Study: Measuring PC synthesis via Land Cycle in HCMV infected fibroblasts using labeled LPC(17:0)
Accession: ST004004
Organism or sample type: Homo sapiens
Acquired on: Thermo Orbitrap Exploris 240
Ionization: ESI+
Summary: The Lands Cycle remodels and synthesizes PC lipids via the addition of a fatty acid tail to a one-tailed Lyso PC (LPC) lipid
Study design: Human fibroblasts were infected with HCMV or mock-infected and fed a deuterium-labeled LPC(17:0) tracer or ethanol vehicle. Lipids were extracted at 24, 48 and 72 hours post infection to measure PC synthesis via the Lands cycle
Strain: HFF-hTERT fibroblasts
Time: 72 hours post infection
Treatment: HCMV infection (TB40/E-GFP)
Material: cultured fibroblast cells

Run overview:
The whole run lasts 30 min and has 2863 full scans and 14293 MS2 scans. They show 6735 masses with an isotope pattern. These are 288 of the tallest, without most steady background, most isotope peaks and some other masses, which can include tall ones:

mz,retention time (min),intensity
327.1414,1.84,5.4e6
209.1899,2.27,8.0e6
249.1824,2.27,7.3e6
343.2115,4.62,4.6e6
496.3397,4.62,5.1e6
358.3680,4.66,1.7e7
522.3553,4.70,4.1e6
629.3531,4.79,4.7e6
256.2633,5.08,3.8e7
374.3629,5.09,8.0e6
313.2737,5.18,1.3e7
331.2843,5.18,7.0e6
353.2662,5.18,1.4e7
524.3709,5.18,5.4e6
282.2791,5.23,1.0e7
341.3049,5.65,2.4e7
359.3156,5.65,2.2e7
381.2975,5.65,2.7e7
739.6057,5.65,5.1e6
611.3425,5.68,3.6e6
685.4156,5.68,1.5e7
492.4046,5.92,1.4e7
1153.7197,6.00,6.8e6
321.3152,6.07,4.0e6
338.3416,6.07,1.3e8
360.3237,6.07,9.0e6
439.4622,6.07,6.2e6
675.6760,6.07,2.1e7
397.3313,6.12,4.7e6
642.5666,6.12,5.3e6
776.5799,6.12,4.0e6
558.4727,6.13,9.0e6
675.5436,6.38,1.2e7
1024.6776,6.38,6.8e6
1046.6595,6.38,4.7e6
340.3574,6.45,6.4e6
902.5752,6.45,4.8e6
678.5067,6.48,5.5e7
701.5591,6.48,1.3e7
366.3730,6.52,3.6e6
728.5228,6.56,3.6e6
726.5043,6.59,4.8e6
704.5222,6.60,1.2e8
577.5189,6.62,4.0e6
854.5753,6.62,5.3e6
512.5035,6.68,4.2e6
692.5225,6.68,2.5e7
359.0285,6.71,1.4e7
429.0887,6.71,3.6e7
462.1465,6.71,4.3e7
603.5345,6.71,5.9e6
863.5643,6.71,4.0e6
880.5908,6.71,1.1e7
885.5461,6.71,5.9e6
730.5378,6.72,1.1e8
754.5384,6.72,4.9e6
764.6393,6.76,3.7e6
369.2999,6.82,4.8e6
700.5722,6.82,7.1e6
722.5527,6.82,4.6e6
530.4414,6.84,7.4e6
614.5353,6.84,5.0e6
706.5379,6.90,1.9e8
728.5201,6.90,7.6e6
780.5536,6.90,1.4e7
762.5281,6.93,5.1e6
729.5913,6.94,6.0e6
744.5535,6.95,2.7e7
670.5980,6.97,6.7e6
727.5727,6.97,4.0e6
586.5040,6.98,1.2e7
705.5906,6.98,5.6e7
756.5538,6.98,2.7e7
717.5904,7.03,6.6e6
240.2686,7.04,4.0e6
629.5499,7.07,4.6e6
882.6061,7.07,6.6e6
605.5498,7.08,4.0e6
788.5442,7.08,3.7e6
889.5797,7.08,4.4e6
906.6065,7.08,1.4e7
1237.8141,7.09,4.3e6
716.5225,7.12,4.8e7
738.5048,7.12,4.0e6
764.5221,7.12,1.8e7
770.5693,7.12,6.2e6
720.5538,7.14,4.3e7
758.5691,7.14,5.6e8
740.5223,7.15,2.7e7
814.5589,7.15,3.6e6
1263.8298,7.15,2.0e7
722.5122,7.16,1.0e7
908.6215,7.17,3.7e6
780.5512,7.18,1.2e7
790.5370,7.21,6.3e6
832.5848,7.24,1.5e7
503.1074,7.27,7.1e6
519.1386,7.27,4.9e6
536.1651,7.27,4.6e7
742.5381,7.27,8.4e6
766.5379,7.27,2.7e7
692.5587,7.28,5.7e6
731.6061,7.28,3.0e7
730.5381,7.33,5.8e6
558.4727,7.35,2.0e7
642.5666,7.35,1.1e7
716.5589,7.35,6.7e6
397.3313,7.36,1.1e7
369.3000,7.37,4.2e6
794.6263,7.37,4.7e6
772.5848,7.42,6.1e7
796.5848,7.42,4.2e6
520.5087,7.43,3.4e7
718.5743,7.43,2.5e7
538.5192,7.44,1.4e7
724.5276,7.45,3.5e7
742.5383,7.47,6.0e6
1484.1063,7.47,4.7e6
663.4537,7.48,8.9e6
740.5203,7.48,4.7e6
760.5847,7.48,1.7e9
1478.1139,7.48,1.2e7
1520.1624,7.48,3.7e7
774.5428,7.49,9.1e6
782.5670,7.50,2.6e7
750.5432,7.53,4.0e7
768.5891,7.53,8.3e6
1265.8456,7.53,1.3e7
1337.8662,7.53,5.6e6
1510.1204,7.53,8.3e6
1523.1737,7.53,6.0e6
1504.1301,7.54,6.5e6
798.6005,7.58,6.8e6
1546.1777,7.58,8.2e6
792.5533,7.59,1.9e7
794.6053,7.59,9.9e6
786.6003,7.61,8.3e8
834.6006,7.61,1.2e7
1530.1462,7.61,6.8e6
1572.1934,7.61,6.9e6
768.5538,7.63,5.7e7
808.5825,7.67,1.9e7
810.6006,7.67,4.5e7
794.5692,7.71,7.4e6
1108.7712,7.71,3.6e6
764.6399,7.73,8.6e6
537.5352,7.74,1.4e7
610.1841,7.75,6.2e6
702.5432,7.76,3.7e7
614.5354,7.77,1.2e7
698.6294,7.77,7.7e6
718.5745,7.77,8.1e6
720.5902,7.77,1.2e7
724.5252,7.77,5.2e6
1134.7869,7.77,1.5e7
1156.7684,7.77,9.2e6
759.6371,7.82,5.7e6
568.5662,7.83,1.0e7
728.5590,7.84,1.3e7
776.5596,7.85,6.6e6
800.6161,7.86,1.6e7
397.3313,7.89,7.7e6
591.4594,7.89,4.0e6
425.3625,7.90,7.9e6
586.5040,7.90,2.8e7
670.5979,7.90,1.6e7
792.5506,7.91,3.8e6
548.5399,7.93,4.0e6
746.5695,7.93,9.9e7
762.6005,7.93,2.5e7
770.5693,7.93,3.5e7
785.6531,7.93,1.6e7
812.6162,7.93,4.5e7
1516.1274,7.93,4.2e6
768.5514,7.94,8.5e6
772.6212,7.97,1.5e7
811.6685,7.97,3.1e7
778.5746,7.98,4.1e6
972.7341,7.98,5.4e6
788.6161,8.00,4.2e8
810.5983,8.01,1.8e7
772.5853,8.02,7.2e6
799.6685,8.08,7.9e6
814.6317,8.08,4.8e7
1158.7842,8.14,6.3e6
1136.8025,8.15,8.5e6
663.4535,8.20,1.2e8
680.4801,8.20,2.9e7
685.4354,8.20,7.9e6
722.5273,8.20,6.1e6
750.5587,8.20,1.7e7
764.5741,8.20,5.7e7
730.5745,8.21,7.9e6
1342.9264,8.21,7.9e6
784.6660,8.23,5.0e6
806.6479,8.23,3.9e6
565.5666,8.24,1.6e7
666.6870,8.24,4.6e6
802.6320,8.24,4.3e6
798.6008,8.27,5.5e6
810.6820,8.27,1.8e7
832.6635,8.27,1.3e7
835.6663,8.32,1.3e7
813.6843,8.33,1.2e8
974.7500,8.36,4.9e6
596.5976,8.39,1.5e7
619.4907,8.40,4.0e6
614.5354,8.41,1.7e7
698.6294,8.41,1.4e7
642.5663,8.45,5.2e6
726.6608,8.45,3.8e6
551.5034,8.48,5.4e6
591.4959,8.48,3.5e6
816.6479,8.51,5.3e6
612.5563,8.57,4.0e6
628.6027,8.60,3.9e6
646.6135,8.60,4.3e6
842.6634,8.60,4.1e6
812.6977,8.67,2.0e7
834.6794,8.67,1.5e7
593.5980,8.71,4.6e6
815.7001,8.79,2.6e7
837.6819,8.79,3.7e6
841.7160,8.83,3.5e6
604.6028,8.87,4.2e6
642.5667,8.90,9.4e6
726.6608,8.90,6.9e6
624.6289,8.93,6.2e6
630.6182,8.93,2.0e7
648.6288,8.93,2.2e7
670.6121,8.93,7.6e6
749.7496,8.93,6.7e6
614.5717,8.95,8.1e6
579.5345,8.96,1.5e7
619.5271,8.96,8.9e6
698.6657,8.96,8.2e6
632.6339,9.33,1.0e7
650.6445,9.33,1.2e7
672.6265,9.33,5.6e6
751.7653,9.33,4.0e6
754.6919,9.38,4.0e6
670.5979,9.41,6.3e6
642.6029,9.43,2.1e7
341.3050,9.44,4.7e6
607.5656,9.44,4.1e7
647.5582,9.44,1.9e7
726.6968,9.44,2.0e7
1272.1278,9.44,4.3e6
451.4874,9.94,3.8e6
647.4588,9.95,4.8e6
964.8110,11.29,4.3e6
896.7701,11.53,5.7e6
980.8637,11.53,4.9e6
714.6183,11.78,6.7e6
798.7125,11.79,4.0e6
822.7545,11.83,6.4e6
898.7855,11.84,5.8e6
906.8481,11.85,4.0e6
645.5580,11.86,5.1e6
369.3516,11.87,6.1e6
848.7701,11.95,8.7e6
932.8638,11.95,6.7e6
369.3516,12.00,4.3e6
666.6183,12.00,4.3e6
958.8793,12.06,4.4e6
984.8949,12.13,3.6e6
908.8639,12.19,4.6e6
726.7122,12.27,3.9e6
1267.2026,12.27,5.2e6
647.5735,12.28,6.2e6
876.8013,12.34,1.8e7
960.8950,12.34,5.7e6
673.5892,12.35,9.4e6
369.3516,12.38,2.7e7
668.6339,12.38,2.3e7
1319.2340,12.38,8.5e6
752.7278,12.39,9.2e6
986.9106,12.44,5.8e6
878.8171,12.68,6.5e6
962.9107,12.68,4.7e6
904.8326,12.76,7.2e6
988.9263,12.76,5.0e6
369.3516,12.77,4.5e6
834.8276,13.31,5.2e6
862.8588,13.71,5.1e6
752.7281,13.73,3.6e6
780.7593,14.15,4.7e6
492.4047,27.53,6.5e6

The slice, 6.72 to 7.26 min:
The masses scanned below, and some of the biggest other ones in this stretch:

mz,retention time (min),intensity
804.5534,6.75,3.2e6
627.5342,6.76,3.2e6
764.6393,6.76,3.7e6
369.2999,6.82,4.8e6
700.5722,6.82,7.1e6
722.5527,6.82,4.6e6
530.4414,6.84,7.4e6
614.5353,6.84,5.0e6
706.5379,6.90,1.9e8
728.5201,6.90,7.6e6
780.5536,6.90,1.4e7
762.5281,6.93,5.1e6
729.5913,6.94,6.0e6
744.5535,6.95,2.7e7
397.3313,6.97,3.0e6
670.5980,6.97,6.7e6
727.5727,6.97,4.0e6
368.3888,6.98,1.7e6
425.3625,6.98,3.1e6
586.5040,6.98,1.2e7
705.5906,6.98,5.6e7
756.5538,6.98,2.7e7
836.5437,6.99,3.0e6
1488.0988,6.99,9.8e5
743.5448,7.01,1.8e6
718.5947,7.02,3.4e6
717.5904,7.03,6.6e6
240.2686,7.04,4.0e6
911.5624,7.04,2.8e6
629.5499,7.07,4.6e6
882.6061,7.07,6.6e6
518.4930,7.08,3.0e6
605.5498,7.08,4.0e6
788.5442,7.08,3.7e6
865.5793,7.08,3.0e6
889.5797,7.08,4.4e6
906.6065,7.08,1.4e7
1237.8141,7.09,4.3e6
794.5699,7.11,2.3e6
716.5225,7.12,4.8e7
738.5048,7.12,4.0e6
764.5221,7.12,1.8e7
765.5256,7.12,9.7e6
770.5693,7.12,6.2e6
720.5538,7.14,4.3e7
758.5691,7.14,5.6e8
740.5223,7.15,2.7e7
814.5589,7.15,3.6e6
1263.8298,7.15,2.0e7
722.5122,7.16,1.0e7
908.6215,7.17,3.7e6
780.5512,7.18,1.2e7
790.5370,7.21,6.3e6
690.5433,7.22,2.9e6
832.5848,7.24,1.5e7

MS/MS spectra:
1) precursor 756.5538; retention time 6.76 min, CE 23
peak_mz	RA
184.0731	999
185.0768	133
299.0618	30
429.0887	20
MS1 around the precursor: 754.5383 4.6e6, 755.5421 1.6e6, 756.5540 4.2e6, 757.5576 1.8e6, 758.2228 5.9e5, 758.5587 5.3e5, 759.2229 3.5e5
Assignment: Lipid: PC 34:3 (C42H78NO8P, [M+H]+).
Fragment ions:
- 184.0731: C5H15NO4P+

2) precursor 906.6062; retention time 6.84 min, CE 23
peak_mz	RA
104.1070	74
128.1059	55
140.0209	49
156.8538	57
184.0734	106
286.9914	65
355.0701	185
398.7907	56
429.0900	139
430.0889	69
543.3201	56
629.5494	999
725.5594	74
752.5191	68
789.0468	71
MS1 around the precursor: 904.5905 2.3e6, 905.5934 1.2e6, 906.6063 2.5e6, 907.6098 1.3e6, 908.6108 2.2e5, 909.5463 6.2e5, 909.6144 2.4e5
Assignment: Fragments are those of a phosphatidylinositol. Mass fits PI 38:3, C47H85O13P, as [M+NH4]+.
Fragment ions:
- 629.5494: C41H73O4+
- 430.0889: C17H21NO10P+

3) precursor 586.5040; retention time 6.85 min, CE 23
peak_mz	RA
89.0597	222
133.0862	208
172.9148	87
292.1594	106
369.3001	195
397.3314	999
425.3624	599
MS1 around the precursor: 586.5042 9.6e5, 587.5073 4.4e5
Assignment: Best ion formula, uncertain: C34H68NO6+.
Fragment ions:
- 425.3624: C26H49O4+
- 397.3314: C24H45O4+
- 369.3001: C22H41O4+

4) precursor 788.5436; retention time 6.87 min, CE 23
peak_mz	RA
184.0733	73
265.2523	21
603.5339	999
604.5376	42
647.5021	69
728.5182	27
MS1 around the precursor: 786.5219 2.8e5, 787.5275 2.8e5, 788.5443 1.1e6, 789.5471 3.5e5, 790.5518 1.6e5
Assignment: PS 36:2, C42H78NO10P, [M+H]+; phosphatidylserine by its class-specific fragments. Only the total of carbons and double bonds is known.
Fragment ions:
- 647.5021: C36H72O7P+
- 603.5339: C39H71O4+

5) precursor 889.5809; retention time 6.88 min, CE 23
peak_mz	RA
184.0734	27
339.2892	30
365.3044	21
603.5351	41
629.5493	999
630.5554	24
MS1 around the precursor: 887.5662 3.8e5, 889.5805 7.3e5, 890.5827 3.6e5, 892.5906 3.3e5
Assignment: Appears at about the same time as scan 2, and the two masses fit one molecule, C47H85O13P, as [M+NH4]+ there and [M+H]+ here. [M+H]+ of PI 38:3, C47H85O13P.
Fragment ions:
- 629.5493: C41H73O4+
- 603.5351: C39H71O4+

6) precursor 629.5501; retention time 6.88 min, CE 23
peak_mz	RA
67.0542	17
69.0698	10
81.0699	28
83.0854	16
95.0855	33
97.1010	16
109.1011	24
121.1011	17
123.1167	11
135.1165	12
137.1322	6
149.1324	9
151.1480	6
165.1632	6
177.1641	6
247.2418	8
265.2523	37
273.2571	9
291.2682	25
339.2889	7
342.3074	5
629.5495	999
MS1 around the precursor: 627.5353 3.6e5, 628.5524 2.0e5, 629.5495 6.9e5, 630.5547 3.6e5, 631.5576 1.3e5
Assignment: Appears at about the same time as scan 2, whose fragments include this mass, so it may be a piece formed before the scan. From this scan alone: Composition C41H73O4+; not identified further. Likely class: Glycerolipids.
Fragment ions:
- 629.5495: precursor
- 339.2889: C21H39O3+
- 291.2682: C20H35O+
- 273.2571: C20H33+
- 265.2523: C18H33O+
- 247.2418: C18H31+
- 177.1641: C13H21+
- 165.1632: C12H21+
- 151.1480: C11H19+
- 149.1324: C11H17+
- 137.1322: C10H17+
- 135.1165: C10H15+
- 123.1167: C9H15+
- 121.1011: C9H13+
- 109.1011: C8H13+
- 97.1010: C7H13+
- 95.0855: C7H11+
- 83.0854: C6H11+
- 81.0699: C6H9+
- 69.0698: C5H9+
- 67.0542: C5H7+

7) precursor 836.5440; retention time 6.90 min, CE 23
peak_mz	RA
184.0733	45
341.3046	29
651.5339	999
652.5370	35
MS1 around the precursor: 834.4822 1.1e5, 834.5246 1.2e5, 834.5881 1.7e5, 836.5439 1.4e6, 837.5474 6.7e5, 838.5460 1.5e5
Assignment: [M+H]+ of PS 40:6, C46H78NO10P (rule-based lipid annotation).

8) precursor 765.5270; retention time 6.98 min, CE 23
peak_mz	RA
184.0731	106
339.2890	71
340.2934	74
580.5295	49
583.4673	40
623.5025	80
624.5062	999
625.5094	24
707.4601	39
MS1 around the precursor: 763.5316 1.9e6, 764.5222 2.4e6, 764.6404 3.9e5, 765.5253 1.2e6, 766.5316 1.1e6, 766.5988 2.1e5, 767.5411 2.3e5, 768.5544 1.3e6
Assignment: Best ion formula, uncertain: C43H75NO8P+. What was isolated is the M+1 isotope of that ion.

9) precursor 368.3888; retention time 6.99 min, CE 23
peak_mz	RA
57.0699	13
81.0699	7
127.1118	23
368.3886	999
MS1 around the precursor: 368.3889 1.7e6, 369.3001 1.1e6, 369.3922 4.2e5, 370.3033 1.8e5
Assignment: Best ion formula, uncertain: C24H50NO+.
Fragment ions:
- 368.3886: precursor
- 127.1118: C8H15O+
- 81.0699: C6H9+
- 57.0699: C4H9+

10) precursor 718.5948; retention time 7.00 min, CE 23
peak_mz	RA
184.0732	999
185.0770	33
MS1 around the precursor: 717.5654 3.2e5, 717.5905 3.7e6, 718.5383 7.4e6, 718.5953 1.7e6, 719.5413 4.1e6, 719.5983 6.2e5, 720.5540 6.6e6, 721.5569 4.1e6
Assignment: [M+H]+ of SM 35:1;O2, C40H81N2O6P. What was isolated is the M+1 isotope of that ion. The spectrum may be mixed.

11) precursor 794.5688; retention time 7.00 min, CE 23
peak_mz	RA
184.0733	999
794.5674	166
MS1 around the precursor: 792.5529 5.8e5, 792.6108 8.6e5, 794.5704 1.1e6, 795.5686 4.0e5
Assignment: C45H81NO8P+; most likely C45H80NO8P as [M+H]+. No structure assigned. Likely class: Glycerophospholipids.
Fragment ions:
- 794.5674: precursor
- 184.0733: C5H15NO4P+

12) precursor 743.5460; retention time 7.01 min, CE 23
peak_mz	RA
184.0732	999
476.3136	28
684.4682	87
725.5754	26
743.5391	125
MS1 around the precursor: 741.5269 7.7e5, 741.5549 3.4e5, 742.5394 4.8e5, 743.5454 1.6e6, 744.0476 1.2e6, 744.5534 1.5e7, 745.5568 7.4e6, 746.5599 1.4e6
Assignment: Reads as multiply charged ion. This ion alone may not settle the call.

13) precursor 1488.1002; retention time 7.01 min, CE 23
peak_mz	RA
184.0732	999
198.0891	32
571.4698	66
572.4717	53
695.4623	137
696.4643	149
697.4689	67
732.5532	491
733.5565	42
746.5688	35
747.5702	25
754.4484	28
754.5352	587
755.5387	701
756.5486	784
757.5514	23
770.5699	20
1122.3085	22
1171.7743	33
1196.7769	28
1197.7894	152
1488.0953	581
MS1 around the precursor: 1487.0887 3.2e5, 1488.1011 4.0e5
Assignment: Best ion formula, uncertain: C82H157N2O16P2+. This ion alone may not settle the call. Much of the strong signal is not assigned to this ion.

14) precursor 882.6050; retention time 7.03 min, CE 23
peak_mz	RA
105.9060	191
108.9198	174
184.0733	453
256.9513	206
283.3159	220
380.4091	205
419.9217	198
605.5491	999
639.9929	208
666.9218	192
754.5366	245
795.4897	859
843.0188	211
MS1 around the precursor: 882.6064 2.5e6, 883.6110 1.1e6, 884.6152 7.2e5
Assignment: Composition C45H89NO13P+; not identified further. This ion alone may not settle the call.

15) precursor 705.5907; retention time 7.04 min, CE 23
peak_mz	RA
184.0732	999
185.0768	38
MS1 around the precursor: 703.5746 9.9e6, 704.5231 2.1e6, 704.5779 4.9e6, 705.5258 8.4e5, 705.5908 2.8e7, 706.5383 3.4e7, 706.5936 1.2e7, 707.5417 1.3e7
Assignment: Composition C39H82N2O6P+; not identified further. Likely class: Sphingolipids.
Fragment ions:
- 184.0732: C5H15NO4P+

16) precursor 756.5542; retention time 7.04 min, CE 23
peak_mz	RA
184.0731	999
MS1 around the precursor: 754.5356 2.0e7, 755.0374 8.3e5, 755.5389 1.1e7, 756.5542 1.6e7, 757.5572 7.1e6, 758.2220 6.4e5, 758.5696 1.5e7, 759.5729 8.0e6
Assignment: C42H79NO8P+; most likely C42H78NO8P as [M+H]+. No structure assigned. Likely class: Glycerophospholipids.
Fragment ions:
- 184.0731: C5H15NO4P+

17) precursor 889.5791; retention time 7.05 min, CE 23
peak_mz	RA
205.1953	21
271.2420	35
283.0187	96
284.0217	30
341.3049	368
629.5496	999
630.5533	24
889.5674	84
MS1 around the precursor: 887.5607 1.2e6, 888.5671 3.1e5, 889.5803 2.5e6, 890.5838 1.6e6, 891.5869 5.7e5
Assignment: This mass peaks at the same time as that of scan 2, and the two masses fit one molecule, C47H85O13P, as [M+NH4]+ there and [M+H]+ here. Tentatively the lipid PI 38:3 (C47H85O13P, [M+H]+).
Fragment ions:
- 629.5496: C41H73O4+
- 341.3049: C21H41O3+

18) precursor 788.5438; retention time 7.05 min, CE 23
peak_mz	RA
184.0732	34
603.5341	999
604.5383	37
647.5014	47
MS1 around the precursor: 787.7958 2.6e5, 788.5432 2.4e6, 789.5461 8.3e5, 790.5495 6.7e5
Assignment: phosphatidylserine; PS 36:2; C42H78NO10P; [M+H]+.
Fragment ions:
- 647.5014: C36H72O7P+
- 603.5341: C39H71O4+

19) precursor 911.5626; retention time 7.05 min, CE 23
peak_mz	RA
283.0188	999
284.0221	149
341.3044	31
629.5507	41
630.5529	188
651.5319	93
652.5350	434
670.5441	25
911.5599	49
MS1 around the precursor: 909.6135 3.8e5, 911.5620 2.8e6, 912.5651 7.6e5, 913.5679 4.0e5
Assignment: C47H85NaO13P+; most likely C47H85O13P as [M+Na]+. No structure assigned. Likely class: Glycerophospholipids.
Fragment ions:
- 911.5599: precursor
- 629.5507: C41H73O4+
- 283.0188: C6H13NaO9P+

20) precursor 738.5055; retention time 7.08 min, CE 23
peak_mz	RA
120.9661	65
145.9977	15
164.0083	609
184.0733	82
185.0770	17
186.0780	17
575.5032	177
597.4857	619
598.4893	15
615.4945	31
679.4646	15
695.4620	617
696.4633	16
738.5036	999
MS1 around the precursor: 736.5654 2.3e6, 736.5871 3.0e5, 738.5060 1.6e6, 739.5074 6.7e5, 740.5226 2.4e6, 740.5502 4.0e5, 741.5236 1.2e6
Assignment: Composition C39H74NNaO8P+; not identified further. Likely class: Glycerophospholipids.
Fragment ions:
- 738.5036: precursor
- 695.4620: C37H69NaO8P+ (C2H5N lost)
- 615.4945: C37H68NaO5+
- 575.5032: C37H67O4+
- 164.0083: C2H8NNaO4P+

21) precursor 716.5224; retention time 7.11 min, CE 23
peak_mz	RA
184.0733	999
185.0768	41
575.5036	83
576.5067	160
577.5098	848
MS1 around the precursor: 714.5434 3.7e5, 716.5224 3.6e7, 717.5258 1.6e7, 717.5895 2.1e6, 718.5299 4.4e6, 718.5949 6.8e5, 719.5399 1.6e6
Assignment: Composition C39H75NO8P+; not identified further. Likely class: Glycerophospholipids.
Fragment ions:
- 575.5036: C37H67O4+
- 184.0733: C5H15NO4P+

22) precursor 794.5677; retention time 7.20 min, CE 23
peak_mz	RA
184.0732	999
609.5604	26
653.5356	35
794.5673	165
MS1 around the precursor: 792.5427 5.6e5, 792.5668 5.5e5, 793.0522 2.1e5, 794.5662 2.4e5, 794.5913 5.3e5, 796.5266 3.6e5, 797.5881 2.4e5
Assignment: C45H81NO8P+; most likely C45H80NO8P as [M+H]+. No structure assigned. Likely class: Glycerophospholipids.
Fragment ions:
- 794.5673: precursor
- 184.0732: C5H15NO4P+

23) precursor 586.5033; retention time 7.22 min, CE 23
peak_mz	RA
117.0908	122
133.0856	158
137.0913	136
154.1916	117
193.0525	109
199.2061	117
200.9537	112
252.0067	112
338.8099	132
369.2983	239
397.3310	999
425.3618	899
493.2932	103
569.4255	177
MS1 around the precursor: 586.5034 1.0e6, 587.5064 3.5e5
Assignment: C34H68NO6+; most likely C34H64O6 as [M+NH4]+. No structure assigned. Likely class: Glycerolipids.
Fragment ions:
- 425.3618: C26H49O4+
- 397.3310: C24H45O4+
- 199.2061: C13H27O+
- 117.0908: C6H13O2+

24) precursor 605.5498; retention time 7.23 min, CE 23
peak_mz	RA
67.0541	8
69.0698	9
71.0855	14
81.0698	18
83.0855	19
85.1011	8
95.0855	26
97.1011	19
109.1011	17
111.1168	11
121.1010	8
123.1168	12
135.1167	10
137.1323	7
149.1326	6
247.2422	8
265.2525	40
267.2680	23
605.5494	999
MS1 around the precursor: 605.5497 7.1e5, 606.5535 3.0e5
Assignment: Appears at about the same time as scan 14, whose fragments include this mass, so it may be a piece broken off in the ion source. From this scan alone: Composition C39H73O4+; not identified further. Likely class: Glycerolipids.
Fragment ions:
- 605.5494: precursor
- 267.2680: C18H35O+
- 265.2525: C18H33O+
- 247.2422: C18H31+
- 149.1326: C11H17+
- 137.1323: C10H17+
- 135.1167: C10H15+
- 123.1168: C9H15+
- 121.1010: C9H13+
- 111.1168: C8H15+
- 109.1011: C8H13+
- 97.1011: C7H13+
- 95.0855: C7H11+
- 85.1011: C6H13+
- 83.0855: C6H11+
- 81.0698: C6H9+
- 71.0855: C5H11+
- 69.0698: C5H9+
- 67.0541: C5H7+

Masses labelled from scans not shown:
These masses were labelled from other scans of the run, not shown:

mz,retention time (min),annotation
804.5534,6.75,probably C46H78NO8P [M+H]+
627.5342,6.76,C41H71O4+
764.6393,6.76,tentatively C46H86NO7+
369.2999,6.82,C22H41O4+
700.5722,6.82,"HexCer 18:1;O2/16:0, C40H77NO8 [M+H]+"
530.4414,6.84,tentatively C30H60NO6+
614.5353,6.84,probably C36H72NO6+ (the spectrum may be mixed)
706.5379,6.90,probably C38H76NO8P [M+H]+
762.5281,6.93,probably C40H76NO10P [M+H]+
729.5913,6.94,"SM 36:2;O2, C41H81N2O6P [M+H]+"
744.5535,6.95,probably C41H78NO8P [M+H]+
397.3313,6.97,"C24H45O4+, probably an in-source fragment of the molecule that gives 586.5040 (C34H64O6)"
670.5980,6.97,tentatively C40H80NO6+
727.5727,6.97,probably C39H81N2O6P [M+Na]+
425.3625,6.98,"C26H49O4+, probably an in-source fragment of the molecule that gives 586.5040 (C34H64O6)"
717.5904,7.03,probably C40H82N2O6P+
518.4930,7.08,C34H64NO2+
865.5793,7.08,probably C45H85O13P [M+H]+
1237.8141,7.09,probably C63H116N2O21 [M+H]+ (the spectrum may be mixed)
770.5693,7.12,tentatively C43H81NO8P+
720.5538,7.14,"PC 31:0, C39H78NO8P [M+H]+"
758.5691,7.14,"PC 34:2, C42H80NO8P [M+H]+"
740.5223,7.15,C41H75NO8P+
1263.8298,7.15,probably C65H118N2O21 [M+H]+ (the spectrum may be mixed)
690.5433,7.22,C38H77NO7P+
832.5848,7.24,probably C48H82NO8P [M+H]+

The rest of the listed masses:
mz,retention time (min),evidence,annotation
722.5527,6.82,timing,probably [M+Na]+ of the molecule that gives 700.5722 (HexCer 18:1;O2/16:0)
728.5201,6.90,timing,probably [M+Na]+ of the molecule that gives 706.5379 (C38H76NO8P)
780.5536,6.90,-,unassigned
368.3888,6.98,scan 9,tentatively C24H50NO+
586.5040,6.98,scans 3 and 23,probably C34H64O6 [M+NH4]+
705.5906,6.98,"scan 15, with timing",probably [M+H]+ of the molecule that gives 727.5727 (C39H81N2O6P)
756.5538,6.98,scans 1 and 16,"PC 34:3, C42H78NO8P [M+H]+"
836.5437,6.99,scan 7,"PS 40:6, C46H78NO10P [M+H]+"
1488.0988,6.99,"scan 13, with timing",probably [2M+H]+ of the molecule that gives 744.5535 (C41H78NO8P)
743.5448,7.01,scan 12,probably a multiply charged ion
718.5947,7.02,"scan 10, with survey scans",probably an isotope peak of 717.5904
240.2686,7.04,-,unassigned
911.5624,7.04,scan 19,probably C47H85O13P [M+Na]+
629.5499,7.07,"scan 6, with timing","C41H73O4+, probably an in-source fragment of the molecule that gives 906.6065 (PI 38:3)"
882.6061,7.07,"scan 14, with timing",probably [M+NH4]+ of the molecule that gives 865.5793 (C45H85O13P)
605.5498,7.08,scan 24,C39H73O4+
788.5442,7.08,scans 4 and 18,"PS 36:2, C42H78NO10P [M+H]+"
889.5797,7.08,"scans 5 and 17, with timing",probably [M+H]+ of the molecule that gives 906.6065 (PI 38:3)
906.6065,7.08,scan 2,"PI 38:3, C47H85O13P [M+NH4]+"
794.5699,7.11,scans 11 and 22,probably C45H80NO8P [M+H]+
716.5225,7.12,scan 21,C39H75NO8P+
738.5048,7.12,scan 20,C39H74NNaO8P+
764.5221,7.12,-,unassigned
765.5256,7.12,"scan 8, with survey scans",probably an isotope peak of 764.5221
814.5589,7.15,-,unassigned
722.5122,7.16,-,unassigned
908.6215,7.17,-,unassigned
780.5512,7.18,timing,probably [M+Na]+ of the molecule that gives 758.5691 (PC 34:2)
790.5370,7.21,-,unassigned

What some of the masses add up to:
- At 6.82 min, 2 masses probably come from one molecule, HexCer 18:1;O2/16:0 (C40H77NO8): 700.5722 [M+H]+ and 722.5527 [M+Na]+.
- At 6.90 min, 2 masses probably come from one molecule, C38H76NO8P: 706.5379 [M+H]+ and 728.5201 [M+Na]+.
- At 6.95 min, 2 masses probably come from one molecule, C41H78NO8P: 744.5535 [M+H]+ and 1488.0988 [2M+H]+.
- At 6.97 min, 2 masses probably come from one molecule, C39H81N2O6P: 727.5727 [M+Na]+ and 705.5906 [M+H]+.
- At 6.98 min, 3 masses probably come from one molecule, C34H64O6: 586.5040 [M+NH4]+, 397.3313 fragment and 425.3625 fragment.
- At 7.08 min, 3 masses probably come from one molecule, PI 38:3 (C47H85O13P): 906.6065 [M+NH4]+, 889.5797 [M+H]+ and 629.5499 fragment.
- At 7.08 min, 2 masses probably come from one molecule, C45H85O13P: 865.5793 [M+H]+ and 882.6061 [M+NH4]+.
- At 7.14 min, 2 masses probably come from one molecule, PC 34:2 (C42H80NO8P): 758.5691 [M+H]+ and 780.5512 [M+Na]+.